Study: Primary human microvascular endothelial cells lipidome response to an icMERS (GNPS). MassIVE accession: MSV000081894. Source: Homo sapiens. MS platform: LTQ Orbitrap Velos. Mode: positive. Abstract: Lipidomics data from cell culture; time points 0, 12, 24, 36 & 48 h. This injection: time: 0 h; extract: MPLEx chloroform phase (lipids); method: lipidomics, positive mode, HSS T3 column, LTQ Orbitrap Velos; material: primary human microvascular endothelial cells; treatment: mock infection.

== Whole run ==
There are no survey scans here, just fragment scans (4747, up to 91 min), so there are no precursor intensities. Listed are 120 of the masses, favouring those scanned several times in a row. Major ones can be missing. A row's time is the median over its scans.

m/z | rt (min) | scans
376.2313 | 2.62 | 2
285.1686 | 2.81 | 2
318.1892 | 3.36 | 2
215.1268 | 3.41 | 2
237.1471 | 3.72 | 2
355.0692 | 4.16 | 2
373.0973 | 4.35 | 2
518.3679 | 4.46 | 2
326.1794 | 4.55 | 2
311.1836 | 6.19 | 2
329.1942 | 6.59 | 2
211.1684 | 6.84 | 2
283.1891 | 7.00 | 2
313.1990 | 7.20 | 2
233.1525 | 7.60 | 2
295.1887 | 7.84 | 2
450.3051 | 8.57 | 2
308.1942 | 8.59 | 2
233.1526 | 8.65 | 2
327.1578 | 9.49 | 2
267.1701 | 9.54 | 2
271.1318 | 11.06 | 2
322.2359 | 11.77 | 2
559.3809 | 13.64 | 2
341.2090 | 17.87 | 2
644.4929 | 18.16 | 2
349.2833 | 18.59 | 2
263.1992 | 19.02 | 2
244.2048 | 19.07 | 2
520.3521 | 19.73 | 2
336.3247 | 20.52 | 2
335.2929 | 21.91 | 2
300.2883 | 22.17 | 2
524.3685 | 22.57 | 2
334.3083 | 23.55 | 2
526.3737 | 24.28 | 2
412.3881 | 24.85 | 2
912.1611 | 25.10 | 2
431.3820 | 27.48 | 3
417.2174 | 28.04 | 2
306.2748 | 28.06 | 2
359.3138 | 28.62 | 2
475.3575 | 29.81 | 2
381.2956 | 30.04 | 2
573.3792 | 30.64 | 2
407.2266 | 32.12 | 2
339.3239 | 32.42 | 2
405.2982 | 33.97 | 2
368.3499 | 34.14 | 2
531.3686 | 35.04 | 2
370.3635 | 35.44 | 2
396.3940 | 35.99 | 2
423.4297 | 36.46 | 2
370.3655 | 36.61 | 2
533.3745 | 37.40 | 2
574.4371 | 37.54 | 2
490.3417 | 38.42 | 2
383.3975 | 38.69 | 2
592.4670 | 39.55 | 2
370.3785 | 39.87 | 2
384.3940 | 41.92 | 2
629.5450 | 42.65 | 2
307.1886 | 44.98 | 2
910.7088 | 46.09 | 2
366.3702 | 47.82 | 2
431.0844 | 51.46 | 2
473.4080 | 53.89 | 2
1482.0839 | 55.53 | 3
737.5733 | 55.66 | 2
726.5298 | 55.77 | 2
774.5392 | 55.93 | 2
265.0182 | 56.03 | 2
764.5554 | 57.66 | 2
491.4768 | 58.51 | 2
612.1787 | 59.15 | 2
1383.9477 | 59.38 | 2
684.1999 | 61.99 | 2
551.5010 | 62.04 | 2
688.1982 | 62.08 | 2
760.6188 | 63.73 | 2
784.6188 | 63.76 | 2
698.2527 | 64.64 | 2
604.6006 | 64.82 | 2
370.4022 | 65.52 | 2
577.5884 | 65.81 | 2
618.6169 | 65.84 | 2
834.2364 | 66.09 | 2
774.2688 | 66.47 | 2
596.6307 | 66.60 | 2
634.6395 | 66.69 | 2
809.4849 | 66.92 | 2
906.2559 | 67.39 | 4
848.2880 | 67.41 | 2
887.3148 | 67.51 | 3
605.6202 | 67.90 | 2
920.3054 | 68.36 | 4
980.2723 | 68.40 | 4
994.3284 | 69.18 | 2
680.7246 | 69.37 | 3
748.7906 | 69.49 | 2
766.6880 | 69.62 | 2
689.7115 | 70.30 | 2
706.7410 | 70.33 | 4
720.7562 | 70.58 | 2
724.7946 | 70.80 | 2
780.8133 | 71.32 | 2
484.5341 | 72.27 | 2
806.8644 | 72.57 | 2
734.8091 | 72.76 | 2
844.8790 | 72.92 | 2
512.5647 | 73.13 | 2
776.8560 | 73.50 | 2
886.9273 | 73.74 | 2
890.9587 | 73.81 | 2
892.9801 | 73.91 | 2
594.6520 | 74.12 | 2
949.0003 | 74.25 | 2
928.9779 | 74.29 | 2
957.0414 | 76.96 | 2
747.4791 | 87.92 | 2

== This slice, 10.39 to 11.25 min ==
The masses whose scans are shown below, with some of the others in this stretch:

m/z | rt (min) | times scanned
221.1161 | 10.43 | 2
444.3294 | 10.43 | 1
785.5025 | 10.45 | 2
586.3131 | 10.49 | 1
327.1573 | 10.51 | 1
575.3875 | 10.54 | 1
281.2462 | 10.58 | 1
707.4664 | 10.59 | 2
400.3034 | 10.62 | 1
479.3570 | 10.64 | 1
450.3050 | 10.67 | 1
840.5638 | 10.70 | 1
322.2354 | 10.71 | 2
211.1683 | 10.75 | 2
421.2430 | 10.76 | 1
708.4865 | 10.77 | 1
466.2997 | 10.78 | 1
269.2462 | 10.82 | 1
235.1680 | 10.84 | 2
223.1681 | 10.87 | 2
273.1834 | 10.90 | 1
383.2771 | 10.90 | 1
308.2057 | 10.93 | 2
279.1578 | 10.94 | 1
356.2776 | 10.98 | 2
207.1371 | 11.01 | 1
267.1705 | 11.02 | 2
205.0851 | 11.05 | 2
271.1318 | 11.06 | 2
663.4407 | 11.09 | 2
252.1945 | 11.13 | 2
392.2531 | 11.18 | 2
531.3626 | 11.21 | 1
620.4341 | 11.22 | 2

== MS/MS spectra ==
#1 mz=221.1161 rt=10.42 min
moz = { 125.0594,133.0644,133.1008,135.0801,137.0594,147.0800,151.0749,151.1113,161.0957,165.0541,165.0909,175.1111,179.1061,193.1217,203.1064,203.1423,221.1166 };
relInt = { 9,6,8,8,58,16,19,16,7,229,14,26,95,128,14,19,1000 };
Ion formula C13H17O3+; adduct and structure open. Confidence 1.00.
Peak formulas, by exact mass:
- 221.1166 C13H17O3+ precursor
- 203.1064 C13H15O2+ (H2O lost)
- 193.1217 C12H17O2+ (CO lost)
- 179.1061 C11H15O2+ (C2H2O lost)
- 175.1111 C12H15O+ (CH2O2 lost)
- 165.0909 C10H13O2+ (C3H4O lost)
- 165.0541 C9H9O3+ (C4H8 lost)
- 151.1113 C10H15O+ (C3H2O2 lost)
- 151.0749 C9H11O2+ (C4H6O lost)
- 147.0800 C10H11O+ (C3H6O2 lost)
- 137.0594 C8H9O2+ (C5H8O lost)

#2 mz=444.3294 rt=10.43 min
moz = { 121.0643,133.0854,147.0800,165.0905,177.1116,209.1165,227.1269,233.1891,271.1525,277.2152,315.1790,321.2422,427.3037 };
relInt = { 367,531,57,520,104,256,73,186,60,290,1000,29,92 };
[M+NH4]+ of C24H42O6, probably CC(C)(C)CC(C)(C)c1ccc(OCCOCCOCCOCCOCCO)cc1. Confidence 0.71. Class: Benzene and substituted derivatives.
Peak formulas, by exact mass:
- 427.3037 C24H43O6+ (NH3 lost)
- 315.1790 C16H27O6+ (piece *c1ccc(OCCOCCOCCOCCOCCO)cc1)
- 271.1525 C14H23O5+
- 233.1891 C16H25O+ (piece *CCOc1ccc(C(C)(C)CC(C)(C)C)cc1)
- 227.1269 C12H19O4+
- 209.1165 C12H17O3+
- 165.0905 C10H13O2+
- 147.0800 C10H11O+
- 121.0643 C8H9O+
Ranked candidates for C24H42O6 [M+NH4]+:
- 0.71 CC(C)(C)CC(C)(C)c1ccc(OCCOCCOCCOCCOCCO)cc1
- 0.04 CCCCCC(C)(C)c1ccc(OCCOCCOCCOCCOCCO)cc1
- 0.25 something else

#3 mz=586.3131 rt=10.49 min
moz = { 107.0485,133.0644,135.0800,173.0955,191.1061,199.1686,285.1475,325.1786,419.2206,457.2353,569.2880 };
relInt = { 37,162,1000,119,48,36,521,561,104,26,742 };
Ion formula C36H44NO6+; adduct and structure open. Confidence 0.98. Class: Benzene and substituted derivatives.
Peak formulas, by exact mass:
- 569.2880 C36H41O6+ (NH3 lost)
- 419.2206 C27H31O4+
- 325.1786 C21H25O3+
- 285.1475 C18H21O3+
- 191.1061 C12H15O2+
- 173.0955 C12H13O+
- 135.0800 C9H11O+
- 133.0644 C9H9O+

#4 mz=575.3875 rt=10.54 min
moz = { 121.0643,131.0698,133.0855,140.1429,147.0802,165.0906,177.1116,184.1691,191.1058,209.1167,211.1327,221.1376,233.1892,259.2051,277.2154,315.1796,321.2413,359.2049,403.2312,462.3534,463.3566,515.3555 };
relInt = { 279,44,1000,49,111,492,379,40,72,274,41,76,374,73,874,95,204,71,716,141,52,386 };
Small ions: 133.0855 C6H13O3+, 121.0643 C8H9O+. Possible markers: 133.0855 (polyethylene glycol unit). No confident formula. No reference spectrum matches.

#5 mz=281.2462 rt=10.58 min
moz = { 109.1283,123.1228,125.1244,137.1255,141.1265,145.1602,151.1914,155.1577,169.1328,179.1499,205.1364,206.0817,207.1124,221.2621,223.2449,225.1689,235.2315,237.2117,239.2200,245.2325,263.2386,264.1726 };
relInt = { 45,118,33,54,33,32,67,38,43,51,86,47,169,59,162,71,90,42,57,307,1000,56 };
Tentative composition C18H33O2+.

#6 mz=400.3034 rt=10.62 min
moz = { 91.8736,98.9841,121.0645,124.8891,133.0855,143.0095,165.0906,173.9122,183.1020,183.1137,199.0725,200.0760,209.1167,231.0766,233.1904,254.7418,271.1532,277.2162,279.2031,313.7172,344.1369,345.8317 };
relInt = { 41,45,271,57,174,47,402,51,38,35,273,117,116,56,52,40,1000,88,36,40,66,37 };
[M+NH4]+ of C22H38O5; best candidate, uncertain: Triton X-45(n=4), CC(C)(C)CC(C)(C)c1ccc(OCCOCCOCCOCCO)cc1. Confidence 0.65. Class: Benzene and substituted derivatives. A better scan would help confirm this.
Peak formulas, by exact mass:
- 271.1532 C14H23O5+
- 209.1167 C12H17O3+
- 165.0906 C10H13O2+
- 121.0645 C8H9O+
Ranked candidates for C22H38O5 [M+NH4]+:
- 0.65 Triton X-45(n=4), CC(C)(C)CC(C)(C)c1ccc(OCCOCCOCCOCCO)cc1
- 0.35 something else

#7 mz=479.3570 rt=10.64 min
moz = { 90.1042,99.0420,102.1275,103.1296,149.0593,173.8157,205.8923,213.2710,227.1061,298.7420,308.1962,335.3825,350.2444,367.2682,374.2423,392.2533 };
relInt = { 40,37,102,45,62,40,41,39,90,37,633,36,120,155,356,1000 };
Small ions: 102.1275 C6H16N+. Formula candidates: C26H47N4O4+, score 0.37. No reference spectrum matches.

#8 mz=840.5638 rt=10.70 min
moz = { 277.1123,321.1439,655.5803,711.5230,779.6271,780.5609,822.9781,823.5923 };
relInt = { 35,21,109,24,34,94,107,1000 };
Tentative composition C42H82NO15+. A better scan would help confirm this. Much of the strong signal is not assigned to this ion.

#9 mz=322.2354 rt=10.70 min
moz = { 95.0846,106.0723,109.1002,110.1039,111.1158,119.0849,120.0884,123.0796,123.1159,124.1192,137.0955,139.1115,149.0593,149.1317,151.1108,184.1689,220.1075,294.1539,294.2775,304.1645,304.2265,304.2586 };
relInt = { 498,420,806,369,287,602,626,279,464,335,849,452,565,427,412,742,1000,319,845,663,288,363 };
Ion formula C19H32NO3+; adduct and structure open. Confidence 0.94.
Peak formulas, by exact mass:
- 304.2265 C19H30NO2+ (H2O lost)
- 220.1075 C13H16O3+•
- 184.1689 C11H22NO+
- 151.1108 C10H15O+
- 149.1317 C11H17+
- 149.0593 C9H9O2+
- 139.1115 C9H15O+
- 137.0955 C9H13O+
- 123.1159 C9H15+
- 123.0796 C8H11O+
- 119.0849 C9H11+
- 111.1158 C8H15+
- 109.1002 C8H13+
- 95.0846 C7H11+

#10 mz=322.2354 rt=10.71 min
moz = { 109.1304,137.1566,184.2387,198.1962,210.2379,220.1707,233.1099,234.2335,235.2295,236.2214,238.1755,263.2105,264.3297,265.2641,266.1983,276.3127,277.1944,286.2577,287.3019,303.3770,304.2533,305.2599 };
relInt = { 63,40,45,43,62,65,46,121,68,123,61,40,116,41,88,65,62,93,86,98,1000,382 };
Tentative composition C19H32NO3+.

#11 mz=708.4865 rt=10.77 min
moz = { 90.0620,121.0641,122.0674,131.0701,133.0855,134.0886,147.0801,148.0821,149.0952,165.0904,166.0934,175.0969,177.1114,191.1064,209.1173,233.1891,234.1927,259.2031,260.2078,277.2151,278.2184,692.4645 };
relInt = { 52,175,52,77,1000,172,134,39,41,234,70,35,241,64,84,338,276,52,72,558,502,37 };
Tentatively CCCCCCCCc1ccc(OCCOCCOCCOCCOCCOCCOCCOCCOCCOCCOCCO)cc1 or a related isomer (C36H66O12, [M+NH4]+). Confidence 0.51.
Peak formulas, by exact mass:
- 277.2151 C18H29O2+
- 233.1891 C16H25O+
- 209.1173 C12H17O3+
- 191.1064 C12H15O2+
- 177.1114 C8H17O4+
- 165.0904 C10H13O2+
- 149.0952 C10H13O+
- 147.0801 C10H11O+
- 133.0855 C6H13O3+
- 131.0701 C6H11O3+
- 121.0641 C8H9O+
Ranked candidates for C36H66O12 [M+NH4]+:
- 0.21 CCCCCCCCc1ccc(OCCOCCOCCOCCOCCOCCOCCOCCOCCOCCOCCO)cc1
- 0.19 Octoxynol-11, CC(C)(C)CC(C)(C)c1ccc(OCCOCCOCCOCCOCCOCCOCCOCCOCCOCCOCCO)cc1
- 0.60 something else

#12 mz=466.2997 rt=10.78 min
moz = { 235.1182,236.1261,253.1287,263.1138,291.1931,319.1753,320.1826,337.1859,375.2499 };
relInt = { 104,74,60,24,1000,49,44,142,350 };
No confident formula. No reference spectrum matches.

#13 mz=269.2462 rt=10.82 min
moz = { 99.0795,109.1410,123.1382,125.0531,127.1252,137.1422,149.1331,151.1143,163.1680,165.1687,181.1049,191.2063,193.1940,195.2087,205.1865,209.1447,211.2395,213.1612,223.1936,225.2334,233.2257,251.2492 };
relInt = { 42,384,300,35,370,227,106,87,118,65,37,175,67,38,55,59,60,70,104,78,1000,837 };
Ion C17H33O2+, likely [M+H]+ of C17H32O2; structure open. Much of the strong signal is not assigned to this ion.

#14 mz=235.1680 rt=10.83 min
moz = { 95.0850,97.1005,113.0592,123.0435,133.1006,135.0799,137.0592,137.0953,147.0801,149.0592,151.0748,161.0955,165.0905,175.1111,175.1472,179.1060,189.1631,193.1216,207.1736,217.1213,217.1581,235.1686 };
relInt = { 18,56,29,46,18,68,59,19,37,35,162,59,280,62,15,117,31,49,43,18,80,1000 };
Ion C15H23O2+, likely [M+H]+ of C15H22O2; structure open. Confidence 0.95. Class: Organooxygen compounds.
Peak formulas, by exact mass:
- 235.1686 C15H23O2+ precursor
- 217.1581 C15H21O+ (H2O lost)
- 207.1736 C14H23O+ (CO lost)
- 193.1216 C12H17O2+ (C3H6 lost)
- 189.1631 C14H21+ (CH2O2 lost)
- 179.1060 C11H15O2+ (C4H8 lost)
- 175.1472 C13H19+ (C2H4O2 lost)
- 175.1111 C12H15O+ (C3H8O lost)
- 165.0905 C10H13O2+ (C5H10 lost)
- 161.0955 C11H13O+ (C4H10O lost)
- 151.0748 C9H11O2+ (C6H12 lost)
- 149.0592 C9H9O2+ (C6H14 lost)
- 147.0801 C10H11O+ (C5H12O lost)
- 137.0953 C9H13O+ (C6H10O lost)
- 137.0592 C8H9O2+ (C7H14 lost)
- 135.0799 C9H11O+
- 133.1006 C10H13+
- 123.0435 C7H7O2+
- 113.0592 C6H9O2+
- 97.1005 C7H13+
- 95.0850 C7H11+

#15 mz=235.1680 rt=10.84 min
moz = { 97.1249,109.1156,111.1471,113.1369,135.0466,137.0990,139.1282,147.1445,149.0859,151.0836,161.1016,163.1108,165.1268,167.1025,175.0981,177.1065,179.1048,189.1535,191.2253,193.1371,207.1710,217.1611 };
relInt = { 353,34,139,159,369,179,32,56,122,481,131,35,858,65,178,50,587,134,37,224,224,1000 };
Tentative composition C15H23O2+. Much of the strong signal is not assigned to this ion.

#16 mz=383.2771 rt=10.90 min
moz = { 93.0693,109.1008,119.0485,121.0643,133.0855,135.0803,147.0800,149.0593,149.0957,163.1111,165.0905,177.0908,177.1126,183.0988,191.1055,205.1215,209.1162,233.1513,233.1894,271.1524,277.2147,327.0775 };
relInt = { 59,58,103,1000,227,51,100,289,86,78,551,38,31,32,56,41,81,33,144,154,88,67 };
[M+H]+ of C22H38O5, probably Triton X-45(n=4), CC(C)(C)CC(C)(C)c1ccc(OCCOCCOCCOCCO)cc1. Confidence 0.74. Class: Benzene and substituted derivatives.
Peak formulas, by exact mass:
- 277.2147 C18H29O2+ (piece *CCOCCOc1ccc(C(C)(C)CC(C)(C)C)cc1)
- 271.1524 C14H23O5+ (piece *c1ccc(OCCOCCOCCOCCO)cc1)
- 233.1894 C16H25O+ (piece *CCOc1ccc(C(C)(C)CC(C)(C)C)cc1)
- 209.1162 C12H17O3+
- 205.1215 C13H17O2+
- 191.1055 C12H15O2+
- 165.0905 C10H13O2+
- 163.1111 C11H15O+
- 149.0957 C10H13O+
- 149.0593 C9H9O2+
- 147.0800 C10H11O+
- 135.0803 C9H11O+
- 121.0643 C8H9O+
- 119.0485 C8H7O+
- 109.1008 C8H13+
- 93.0693 C7H9+
Ranked candidates for C22H38O5 [M+H]+:
- 0.74 Triton X-45(n=4), CC(C)(C)CC(C)(C)c1ccc(OCCOCCOCCOCCO)cc1
- 0.26 something else

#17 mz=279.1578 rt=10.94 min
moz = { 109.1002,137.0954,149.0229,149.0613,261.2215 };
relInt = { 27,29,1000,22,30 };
Ion C16H23O4+, likely [M+H]+ of C16H22O4; structure open. Confidence 0.99. Class: Benzene and substituted derivatives.
Peak formulas, by exact mass:
- 149.0229 C8H5O3+

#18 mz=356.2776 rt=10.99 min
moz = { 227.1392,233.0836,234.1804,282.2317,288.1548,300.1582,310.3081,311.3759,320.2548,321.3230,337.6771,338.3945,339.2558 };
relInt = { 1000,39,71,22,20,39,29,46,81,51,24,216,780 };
Ion formula C20H38NO4+; adduct and structure open. A better scan would help confirm this. Much of the strong signal is not assigned to this ion.

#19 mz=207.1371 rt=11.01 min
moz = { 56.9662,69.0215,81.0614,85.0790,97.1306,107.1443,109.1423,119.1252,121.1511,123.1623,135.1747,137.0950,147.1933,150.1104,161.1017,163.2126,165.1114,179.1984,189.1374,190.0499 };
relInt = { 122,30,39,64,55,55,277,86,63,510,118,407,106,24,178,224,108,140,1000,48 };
Tentative composition C13H19O2+. A better scan would help confirm this. Much of the strong signal is not assigned to this ion.

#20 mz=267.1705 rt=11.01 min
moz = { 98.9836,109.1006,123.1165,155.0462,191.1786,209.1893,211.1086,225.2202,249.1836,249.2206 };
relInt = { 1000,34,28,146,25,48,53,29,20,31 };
[M+H]+ of C12H27O4P, probably Tributyl phosphate, CCCCOP(=O)(OCCCC)OCCCC. Confidence 0.89. Class: Organic phosphoric acids and derivatives.
Peak formulas, by exact mass:
- 211.1086 C8H20O4P+ (piece *OP(=O)(OCCCC)OCCCC)
- 155.0462 C4H12O4P+
- 98.9836 H4O4P+
Ranked candidates for C12H27O4P [M+H]+:
- 0.89 Tributyl phosphate, CCCCOP(=O)(OCCCC)OCCCC
- 0.11 something else

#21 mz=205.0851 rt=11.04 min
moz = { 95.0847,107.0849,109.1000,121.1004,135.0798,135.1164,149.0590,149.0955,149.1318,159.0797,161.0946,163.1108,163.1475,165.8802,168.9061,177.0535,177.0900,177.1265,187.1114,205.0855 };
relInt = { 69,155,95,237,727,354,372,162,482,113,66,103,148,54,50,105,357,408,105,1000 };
Tentative composition C12H13O3+. Confidence 0.71.
Peak formulas, by exact mass:
- 205.0855 C12H13O3+ precursor
- 177.0900 C11H13O2+ (CO lost)
- 177.0535 C10H9O3+ (C2H4 lost)
- 161.0946 C11H13O+ (CO2 lost)
- 159.0797 C11H11O+ (CH2O2 lost)
- 149.0955 C10H13O+ (C2O2 lost)
- 149.0590 C9H9O2+ (C3H4O lost)
- 135.0798 C9H11O+ (C3H2O2 lost)
- 121.1004 C9H13+ (C3O3 lost)
- 107.0849 C8H11+ (C4H2O3 lost)

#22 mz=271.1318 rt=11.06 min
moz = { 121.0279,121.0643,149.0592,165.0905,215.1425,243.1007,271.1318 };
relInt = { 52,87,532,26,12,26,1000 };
Tentative composition C17H19O3+. Confidence 0.79.
Peak formulas, by exact mass:
- 271.1318 C17H19O3+ precursor
- 243.1007 C15H15O3+ (C2H4 lost)
- 165.0905 C10H13O2+
- 149.0592 C9H9O2+
- 121.0643 C8H9O+
- 121.0279 C7H5O2+

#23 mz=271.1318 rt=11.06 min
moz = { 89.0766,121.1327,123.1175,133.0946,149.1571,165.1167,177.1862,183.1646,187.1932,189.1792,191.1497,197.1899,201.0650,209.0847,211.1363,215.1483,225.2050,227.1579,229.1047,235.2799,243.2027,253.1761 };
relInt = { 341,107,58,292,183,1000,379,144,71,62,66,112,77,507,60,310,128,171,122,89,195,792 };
Tentative composition C17H19O3+. A better scan would help confirm this. Much of the strong signal is not assigned to this ion.

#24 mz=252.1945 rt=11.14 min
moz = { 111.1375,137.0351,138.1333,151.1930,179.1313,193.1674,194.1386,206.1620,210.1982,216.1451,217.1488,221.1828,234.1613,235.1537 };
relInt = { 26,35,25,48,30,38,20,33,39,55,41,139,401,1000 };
Tentative composition C15H26NO2+. Much of the strong signal is not assigned to this ion.

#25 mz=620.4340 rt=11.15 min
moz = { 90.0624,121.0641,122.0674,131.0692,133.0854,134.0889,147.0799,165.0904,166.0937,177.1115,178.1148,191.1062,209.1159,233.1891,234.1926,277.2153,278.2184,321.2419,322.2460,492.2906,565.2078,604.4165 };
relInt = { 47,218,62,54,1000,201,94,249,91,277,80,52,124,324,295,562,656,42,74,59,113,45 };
Ion C32H62NO10+, likely [M+NH4]+ of C32H58O10; structure open. Confidence 0.97.
Peak formulas, by exact mass:
- 321.2419 C20H33O3+
- 277.2153 C18H29O2+
- 233.1891 C16H25O+
- 209.1159 C12H17O3+
- 191.1062 C12H15O2+
- 177.1115 C8H17O4+
- 165.0904 C10H13O2+
- 147.0799 C10H11O+
- 133.0854 C6H13O3+
- 131.0692 C6H11O3+
- 121.0641 C8H9O+
Ranked candidates for C32H58O10 [M+NH4]+:
- 0.44 Igepal CA, CC(C)(C)CC(C)(C)c1ccc(OCCOCCOCCOCCOCCOCCOCCOCCOCCO)cc1
- 0.08 CCCCCCCCc1ccc(OCCOCCOCCOCCOCCOCCOCCOCCOCCO)cc1
- 0.48 something else

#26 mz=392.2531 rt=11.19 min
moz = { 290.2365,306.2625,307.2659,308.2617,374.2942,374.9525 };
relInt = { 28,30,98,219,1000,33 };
Ion formula C21H34N3O4+; adduct and structure open. A better scan would help confirm this. Much of the strong signal is not assigned to this ion.

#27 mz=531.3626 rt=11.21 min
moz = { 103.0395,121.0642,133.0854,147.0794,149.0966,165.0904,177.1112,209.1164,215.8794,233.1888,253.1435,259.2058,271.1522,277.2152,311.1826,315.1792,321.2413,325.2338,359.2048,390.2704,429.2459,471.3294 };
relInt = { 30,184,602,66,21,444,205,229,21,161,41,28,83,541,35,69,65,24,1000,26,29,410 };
Tentative composition C27H51N2O8+. Confidence 0.58.
Peak formulas, by exact mass:
- 471.3294 C26H47O7+ (CH4N2O lost)
- 359.2048 C18H31O7+
- 321.2413 C20H33O3+
- 315.1792 C16H27O6+
- 277.2152 C18H29O2+
- 271.1522 C14H23O5+
- 253.1435 C14H21O4+
- 233.1888 C16H25O+
- 209.1164 C12H17O3+
- 165.0904 C10H13O2+
- 147.0794 C10H11O+
- 121.0642 C8H9O+
Ranked candidates for C27H47NO8 [M+NH4]+:
- 0.20 CC(C)(C)CC(C)(C)c1ccc(OCCOCCOCCOCCOCCOCCOC(N)=O)cc1 (in silico)
- 0.80 something else

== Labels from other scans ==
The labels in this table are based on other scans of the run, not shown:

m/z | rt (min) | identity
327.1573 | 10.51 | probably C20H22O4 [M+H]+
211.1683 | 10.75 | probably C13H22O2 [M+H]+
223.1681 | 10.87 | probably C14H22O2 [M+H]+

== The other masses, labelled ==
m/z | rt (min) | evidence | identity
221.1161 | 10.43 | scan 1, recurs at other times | C13H17O3+ (perhaps background, or a peak's tail)
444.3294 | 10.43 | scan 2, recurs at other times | likely CC(C)(C)CC(C)(C)c1ccc(OCCOCCOCCOCCOCCO)cc1, C24H42O6 [M+NH4]+, usually a lab contaminant (perhaps background, or a peak's tail)
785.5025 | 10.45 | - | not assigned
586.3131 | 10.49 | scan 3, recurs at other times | C36H44NO6+ (perhaps background, or a peak's tail)
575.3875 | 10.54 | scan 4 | not assigned
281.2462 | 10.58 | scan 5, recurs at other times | tentatively C18H33O2+ (perhaps background, or a peak's tail)
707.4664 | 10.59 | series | likely an ethoxylated polymer, in a series 44.026 Da apart in neutral mass
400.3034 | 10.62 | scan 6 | tentatively Triton X-45(n=4), C22H38O5 [M+NH4]+, usually a lab contaminant
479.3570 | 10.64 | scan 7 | not assigned
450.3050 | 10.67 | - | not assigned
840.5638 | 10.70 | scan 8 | tentatively C42H82NO15+ (the spectrum may be mixed)
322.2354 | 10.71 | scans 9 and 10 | C19H32NO3+
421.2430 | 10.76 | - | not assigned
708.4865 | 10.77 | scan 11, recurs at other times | tentatively CCCCCCCCc1ccc(OCCOCCOCCOCCOCCOCCOCCOCCOCCOCCOCCO)cc1 or an isomer, C36H66O12 [M+NH4]+, usually a lab contaminant (perhaps background, or a peak's tail)
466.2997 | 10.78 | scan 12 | not assigned
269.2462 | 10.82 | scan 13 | probably C17H32O2 [M+H]+ (the spectrum may be mixed)
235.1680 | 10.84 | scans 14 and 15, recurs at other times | probably C15H22O2 [M+H]+ (perhaps background, or a peak's tail)
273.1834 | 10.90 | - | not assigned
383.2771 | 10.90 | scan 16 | likely Triton X-45(n=4), C22H38O5 [M+H]+, usually a lab contaminant
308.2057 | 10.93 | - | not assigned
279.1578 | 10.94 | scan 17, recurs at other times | probably C16H22O4 [M+H]+ (perhaps background, or a peak's tail)
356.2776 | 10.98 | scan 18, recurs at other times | probably C20H38NO4+ (the spectrum may be mixed) (perhaps background, or a peak's tail)
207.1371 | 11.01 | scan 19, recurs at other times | tentatively C13H19O2+ (the spectrum may be mixed) (perhaps background, or a peak's tail)
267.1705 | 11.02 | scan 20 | likely Tributyl phosphate, C12H27O4P [M+H]+, usually a lab contaminant
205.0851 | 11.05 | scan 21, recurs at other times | tentatively C12H13O3+ (perhaps background, or a peak's tail)
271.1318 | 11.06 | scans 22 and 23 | tentatively C17H19O3+
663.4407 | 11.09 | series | likely an ethoxylated polymer, in a series 44.026 Da apart in neutral mass
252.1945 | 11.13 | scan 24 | tentatively C15H26NO2+ (the spectrum may be mixed)
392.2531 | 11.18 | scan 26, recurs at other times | probably C21H34N3O4+ (the spectrum may be mixed) (perhaps background, or a peak's tail)
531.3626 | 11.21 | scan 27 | tentatively C27H51N2O8+
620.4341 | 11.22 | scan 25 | probably C32H58O10 [M+NH4]+